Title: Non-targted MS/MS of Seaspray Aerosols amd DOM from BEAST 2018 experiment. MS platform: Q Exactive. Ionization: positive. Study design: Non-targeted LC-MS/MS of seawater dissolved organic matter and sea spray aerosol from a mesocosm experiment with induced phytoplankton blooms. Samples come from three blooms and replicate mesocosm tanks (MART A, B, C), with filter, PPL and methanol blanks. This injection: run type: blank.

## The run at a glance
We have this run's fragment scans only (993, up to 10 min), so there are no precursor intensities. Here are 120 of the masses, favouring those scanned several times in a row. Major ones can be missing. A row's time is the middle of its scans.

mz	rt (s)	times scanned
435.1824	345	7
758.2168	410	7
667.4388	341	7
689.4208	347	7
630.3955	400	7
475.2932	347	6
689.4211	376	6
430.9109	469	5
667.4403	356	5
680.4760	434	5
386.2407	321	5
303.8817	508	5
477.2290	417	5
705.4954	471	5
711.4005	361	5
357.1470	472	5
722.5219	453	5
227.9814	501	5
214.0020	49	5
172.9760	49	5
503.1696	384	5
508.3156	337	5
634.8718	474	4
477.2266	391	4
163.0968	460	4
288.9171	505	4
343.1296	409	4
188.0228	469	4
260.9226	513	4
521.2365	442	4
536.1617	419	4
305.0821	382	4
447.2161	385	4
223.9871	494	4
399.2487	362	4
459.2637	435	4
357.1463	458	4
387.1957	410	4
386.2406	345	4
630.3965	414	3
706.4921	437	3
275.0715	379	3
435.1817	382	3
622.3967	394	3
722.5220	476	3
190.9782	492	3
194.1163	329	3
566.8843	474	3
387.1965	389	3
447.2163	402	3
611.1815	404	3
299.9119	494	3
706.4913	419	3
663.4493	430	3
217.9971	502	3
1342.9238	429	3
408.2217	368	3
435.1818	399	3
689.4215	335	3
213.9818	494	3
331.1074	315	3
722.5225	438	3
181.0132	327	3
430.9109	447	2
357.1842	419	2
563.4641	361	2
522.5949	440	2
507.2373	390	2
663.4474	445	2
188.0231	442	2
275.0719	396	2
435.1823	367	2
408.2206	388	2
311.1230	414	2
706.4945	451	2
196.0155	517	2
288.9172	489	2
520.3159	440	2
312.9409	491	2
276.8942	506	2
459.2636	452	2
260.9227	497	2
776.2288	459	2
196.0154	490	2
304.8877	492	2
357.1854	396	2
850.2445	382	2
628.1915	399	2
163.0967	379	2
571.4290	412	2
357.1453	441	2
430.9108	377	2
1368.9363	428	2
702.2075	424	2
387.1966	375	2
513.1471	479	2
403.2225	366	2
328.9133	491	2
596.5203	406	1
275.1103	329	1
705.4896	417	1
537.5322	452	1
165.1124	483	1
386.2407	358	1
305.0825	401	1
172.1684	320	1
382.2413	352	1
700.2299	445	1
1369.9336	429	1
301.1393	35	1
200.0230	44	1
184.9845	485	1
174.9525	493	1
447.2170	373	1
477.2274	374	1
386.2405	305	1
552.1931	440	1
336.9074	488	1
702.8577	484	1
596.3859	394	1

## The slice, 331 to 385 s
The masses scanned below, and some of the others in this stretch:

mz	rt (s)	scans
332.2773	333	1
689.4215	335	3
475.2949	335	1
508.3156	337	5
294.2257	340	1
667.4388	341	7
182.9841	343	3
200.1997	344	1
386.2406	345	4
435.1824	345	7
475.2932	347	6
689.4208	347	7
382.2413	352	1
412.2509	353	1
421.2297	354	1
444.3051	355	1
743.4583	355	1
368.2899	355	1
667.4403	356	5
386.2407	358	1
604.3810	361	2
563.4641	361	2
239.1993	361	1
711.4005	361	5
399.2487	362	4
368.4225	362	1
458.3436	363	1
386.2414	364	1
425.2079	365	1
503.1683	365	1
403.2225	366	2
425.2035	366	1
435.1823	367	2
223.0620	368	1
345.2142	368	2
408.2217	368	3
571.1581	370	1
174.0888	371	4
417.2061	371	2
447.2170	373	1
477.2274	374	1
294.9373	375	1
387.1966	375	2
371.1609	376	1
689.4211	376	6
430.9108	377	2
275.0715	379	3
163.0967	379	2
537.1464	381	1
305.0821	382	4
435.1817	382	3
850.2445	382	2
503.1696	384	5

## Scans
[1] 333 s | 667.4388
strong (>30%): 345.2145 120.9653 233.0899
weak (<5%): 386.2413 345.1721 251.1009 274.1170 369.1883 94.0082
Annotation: Composition C32H70NaO8P2+; not identified further. Estimated probability 0.99. Class: Organic phosphoric acids and derivatives.
Fragment ions:
233.0899 C8H19NaO4P+
345.2145 C16H35NaO4P+

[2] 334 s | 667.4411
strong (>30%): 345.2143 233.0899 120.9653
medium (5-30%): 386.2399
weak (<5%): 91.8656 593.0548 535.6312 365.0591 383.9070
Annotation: Composition C32H70NaO8P2+; not identified further. Estimated probability 0.99. Class: Organic phosphoric acids and derivatives.
Fragment ions:
233.0899 C8H19NaO4P+
345.2143 C16H35NaO4P+

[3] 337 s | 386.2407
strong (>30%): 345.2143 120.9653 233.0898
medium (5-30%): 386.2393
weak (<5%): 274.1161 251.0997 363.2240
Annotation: Composition C18H38NNaO4P+; not identified further. Another ion of the same compound would help confirm this. Estimated probability 0.97.
Fragment ions:
233.0898 C8H19NaO4P+
345.2143 C16H35NaO4P+
386.2393 precursor

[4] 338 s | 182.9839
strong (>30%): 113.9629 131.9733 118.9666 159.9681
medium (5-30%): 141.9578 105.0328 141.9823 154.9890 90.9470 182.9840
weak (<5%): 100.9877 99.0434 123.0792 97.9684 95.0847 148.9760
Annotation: Likely inorganic or metal-containing ion. A better scan would help confirm this. Estimated probability 0.78.

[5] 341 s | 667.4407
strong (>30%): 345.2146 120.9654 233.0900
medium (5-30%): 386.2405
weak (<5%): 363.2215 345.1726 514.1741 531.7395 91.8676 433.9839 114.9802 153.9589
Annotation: Composition C32H70NaO8P2+; not identified further. Estimated probability 0.99.
Fragment ions:
233.0900 C8H19NaO4P+
345.2146 C16H35NaO4P+

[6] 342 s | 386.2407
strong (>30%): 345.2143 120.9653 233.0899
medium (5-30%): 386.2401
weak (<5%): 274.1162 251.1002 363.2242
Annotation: Composition C18H38NNaO4P+; not identified further. Another ion of the same compound would help confirm this. Estimated probability 0.97.
Fragment ions:
233.0899 C8H19NaO4P+
345.2143 C16H35NaO4P+
386.2401 precursor

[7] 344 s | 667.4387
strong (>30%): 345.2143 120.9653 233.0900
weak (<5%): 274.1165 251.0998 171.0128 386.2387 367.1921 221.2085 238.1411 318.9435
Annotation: Composition C32H70NaO8P2+; not identified further. Estimated probability 0.99. Class: Organic phosphoric acids and derivatives.
Fragment ions:
233.0900 C8H19NaO4P+
345.2143 C16H35NaO4P+

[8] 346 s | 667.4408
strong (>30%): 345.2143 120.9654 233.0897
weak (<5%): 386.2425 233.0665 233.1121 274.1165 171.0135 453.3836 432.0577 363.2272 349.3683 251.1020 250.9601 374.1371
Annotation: Composition C32H70NaO8P2+; not identified further. Estimated probability 0.99. Class: Organic phosphoric acids and derivatives.
Fragment ions:
233.0897 C8H19NaO4P+
345.2143 C16H35NaO4P+

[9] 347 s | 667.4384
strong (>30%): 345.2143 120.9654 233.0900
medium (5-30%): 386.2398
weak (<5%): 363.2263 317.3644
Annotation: Composition C32H70NaO8P2+; not identified further. Estimated probability 0.99.
Fragment ions:
233.0900 C8H19NaO4P+
345.2143 C16H35NaO4P+

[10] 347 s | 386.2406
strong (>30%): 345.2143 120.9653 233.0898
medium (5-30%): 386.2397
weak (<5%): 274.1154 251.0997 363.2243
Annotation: Composition C18H38NNaO4P+; not identified further. Another ion of the same compound would help confirm this. Estimated probability 0.97.
Fragment ions:
233.0898 C8H19NaO4P+
274.1154 C10H22NNaO4P+
345.2143 C16H35NaO4P+
386.2397 precursor

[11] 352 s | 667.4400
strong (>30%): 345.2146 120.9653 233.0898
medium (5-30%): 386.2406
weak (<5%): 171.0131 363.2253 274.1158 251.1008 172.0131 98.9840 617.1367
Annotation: Composition C32H70NaO8P2+; not identified further. Estimated probability 0.99. Class: Organic phosphoric acids and derivatives.
Fragment ions:
233.0898 C8H19NaO4P+
345.2146 C16H35NaO4P+

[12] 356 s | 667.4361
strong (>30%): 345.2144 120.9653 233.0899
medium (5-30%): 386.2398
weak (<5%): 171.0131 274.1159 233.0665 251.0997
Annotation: Composition C32H70NaO8P2+; not identified further. Estimated probability 0.99. Class: Organic phosphoric acids and derivatives.
Fragment ions:
233.0899 C8H19NaO4P+
345.2144 C16H35NaO4P+

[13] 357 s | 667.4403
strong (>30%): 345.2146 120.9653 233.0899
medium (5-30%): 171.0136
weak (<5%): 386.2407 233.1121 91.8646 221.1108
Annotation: Composition C32H70NaO8P2+; not identified further. Estimated probability 0.99. Class: Organic phosphoric acids and derivatives.
Fragment ions:
233.0899 C8H19NaO4P+
345.2146 C16H35NaO4P+

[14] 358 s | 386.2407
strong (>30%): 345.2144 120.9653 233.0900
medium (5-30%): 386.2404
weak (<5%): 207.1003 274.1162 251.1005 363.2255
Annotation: Composition C18H38NNaO4P+; not identified further. Another ion of the same compound would help confirm this. Estimated probability 0.97.
Fragment ions:
233.0900 C8H19NaO4P+
345.2144 C16H35NaO4P+
386.2404 precursor

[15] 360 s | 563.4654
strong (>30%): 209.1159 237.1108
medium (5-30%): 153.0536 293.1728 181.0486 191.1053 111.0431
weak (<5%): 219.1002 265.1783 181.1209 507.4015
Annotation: Composition C35H63O5+; not identified further. Estimated probability 0.98.
Fragment ions:
111.0431 C6H7O2+
153.0536 C8H9O3+
181.0486 C9H9O4+
191.1053 C12H15O2+
209.1159 C12H17O3+
237.1108 C13H17O4+
293.1728 C17H25O4+

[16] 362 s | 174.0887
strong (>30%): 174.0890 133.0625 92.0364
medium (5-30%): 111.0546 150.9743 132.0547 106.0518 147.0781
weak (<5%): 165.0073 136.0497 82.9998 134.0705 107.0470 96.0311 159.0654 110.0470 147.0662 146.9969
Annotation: Losses from the precursor: HCN to 147.0781. No formula scored well. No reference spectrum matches.

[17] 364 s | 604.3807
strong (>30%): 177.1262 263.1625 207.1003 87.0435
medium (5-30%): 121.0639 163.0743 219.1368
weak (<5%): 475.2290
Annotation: [M+NH4]+ of C34H50O8, probably Cc1cc(CCC(=O)OCCOCCOCCOC(=O)CCc2cc(C)c(O)c(C(C)(C)C)c2)cc(C(C)(C)C)c1O. Estimated probability 0.85. Class: Benzene and substituted derivatives.
Candidates for C34H50O8 [M+NH4]+, with the chance of each:
Cc1cc(CCC(=O)OCCOCCOCCOC(=O)CCc2cc(C)c(O)c(C(C)(C)C)c2)cc(C(C)(C)C)c1O 85%
other 15%
Fragment ions:
87.0435 C4H7O2+
121.0639 C8H9O+
163.0743 C10H11O2+
177.1262 C12H17O+
207.1003 C12H15O3+
219.1368 C14H19O2+
263.1625 C16H23O3+

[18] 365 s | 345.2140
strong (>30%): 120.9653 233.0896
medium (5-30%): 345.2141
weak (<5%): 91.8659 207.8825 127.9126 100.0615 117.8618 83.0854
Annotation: Composition C16H35NaO4P+; not identified further. Some main peaks are unassigned, so the spectrum may be mixed.

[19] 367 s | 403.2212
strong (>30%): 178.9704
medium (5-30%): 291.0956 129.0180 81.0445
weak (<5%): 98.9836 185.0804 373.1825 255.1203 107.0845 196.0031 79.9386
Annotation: No formula scored well. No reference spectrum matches.

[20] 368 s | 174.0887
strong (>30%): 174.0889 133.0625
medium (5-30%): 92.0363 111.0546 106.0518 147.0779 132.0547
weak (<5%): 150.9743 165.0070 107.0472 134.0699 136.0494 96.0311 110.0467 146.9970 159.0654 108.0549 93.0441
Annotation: Losses from the precursor: HCN to 147.0779. No formula scored well. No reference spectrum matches.

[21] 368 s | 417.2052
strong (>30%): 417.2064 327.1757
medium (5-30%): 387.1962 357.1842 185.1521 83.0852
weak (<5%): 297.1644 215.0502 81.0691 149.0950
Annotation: Ion formula probably C18H34NaO9+. Another ion of the same compound would help confirm this. Estimated probability 0.59.
Fragment ions:
81.0691 C6H9+
83.0852 C6H11+
149.0950 C10H13O+
185.1521 C11H21O2+
215.0502 C7H12NaO6+
297.1644 C14H26NaO5+
327.1757 C15H28NaO6+
357.1842 C16H30NaO7+
387.1962 C17H32NaO8+
417.2064 precursor

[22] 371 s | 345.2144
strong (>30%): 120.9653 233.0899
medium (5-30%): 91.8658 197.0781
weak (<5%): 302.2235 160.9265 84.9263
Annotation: Ion formula probably C16H35NaO4P+.

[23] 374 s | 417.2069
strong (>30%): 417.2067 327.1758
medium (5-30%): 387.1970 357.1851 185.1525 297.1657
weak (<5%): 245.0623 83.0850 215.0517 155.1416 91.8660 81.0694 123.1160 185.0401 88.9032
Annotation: Likely formula C18H34O9 ([M+Na]+, ion C18H34NaO9+). Another ion of the same compound would help confirm this. Estimated probability 0.78.
Fragment ions:
81.0694 C6H9+
83.0850 C6H11+
123.1160 C9H15+
155.1416 C10H19O+
185.1525 C11H21O2+
215.0517 C7H12NaO6+
245.0623 C8H14NaO7+
297.1657 C14H26NaO5+
327.1758 C15H28NaO6+
357.1851 C16H30NaO7+
387.1970 C17H32NaO8+
417.2067 precursor

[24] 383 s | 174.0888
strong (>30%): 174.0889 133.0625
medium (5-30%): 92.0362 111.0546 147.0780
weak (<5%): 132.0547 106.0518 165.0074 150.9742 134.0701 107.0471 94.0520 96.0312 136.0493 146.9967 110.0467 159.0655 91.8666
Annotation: Losses from the precursor: HCN to 147.0780. No formula scored well. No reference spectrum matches.

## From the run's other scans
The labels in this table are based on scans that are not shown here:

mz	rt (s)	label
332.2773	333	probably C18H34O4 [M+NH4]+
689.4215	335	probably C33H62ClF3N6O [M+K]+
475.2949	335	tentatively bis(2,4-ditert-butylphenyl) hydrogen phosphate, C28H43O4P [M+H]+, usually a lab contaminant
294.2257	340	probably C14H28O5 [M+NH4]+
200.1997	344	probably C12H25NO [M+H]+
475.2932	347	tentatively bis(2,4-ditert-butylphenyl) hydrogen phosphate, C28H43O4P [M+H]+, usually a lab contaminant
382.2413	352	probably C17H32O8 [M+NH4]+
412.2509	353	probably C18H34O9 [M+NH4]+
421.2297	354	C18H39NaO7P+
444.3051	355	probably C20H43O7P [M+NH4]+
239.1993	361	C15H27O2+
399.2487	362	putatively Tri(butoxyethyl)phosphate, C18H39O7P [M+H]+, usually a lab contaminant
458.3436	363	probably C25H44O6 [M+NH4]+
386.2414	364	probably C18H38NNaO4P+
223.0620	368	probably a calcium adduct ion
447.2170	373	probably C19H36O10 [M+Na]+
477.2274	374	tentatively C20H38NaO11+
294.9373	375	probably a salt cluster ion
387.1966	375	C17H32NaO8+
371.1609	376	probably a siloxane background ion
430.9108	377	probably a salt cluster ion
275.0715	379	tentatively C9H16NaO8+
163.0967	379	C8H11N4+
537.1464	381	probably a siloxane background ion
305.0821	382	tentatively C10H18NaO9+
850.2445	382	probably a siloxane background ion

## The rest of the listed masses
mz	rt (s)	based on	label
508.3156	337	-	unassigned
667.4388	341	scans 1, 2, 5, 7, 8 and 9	C32H70NaO8P2+
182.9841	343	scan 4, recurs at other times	probably an inorganic or metal-containing ion (perhaps background, or a peak's tail)
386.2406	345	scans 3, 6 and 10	probably C18H38NNaO4P+
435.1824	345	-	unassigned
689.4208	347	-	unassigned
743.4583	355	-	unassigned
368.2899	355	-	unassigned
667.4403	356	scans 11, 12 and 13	C32H70NaO8P2+
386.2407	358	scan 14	probably C18H38NNaO4P+
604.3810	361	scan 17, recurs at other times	likely Cc1cc(CCC(=O)OCCOCCOCCOC(=O)CCc2cc(C)c(O)c(C(C)(C)C)c2)cc(C(C)(C)C)c1O, C34H50O8 [M+NH4]+, usually a lab contaminant (perhaps background, or a peak's tail)
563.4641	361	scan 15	C35H63O5+
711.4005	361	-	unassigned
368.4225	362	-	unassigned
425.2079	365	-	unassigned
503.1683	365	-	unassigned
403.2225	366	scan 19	unassigned
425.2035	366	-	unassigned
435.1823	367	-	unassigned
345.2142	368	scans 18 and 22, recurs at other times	probably C16H35NaO4P+ (the spectrum may be mixed) (perhaps background, or a peak's tail)
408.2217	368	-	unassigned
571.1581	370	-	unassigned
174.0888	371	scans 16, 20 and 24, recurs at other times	unassigned (perhaps background, or a peak's tail)
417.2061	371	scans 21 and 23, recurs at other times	probably C18H34O9 [M+Na]+ (perhaps background, or a peak's tail)
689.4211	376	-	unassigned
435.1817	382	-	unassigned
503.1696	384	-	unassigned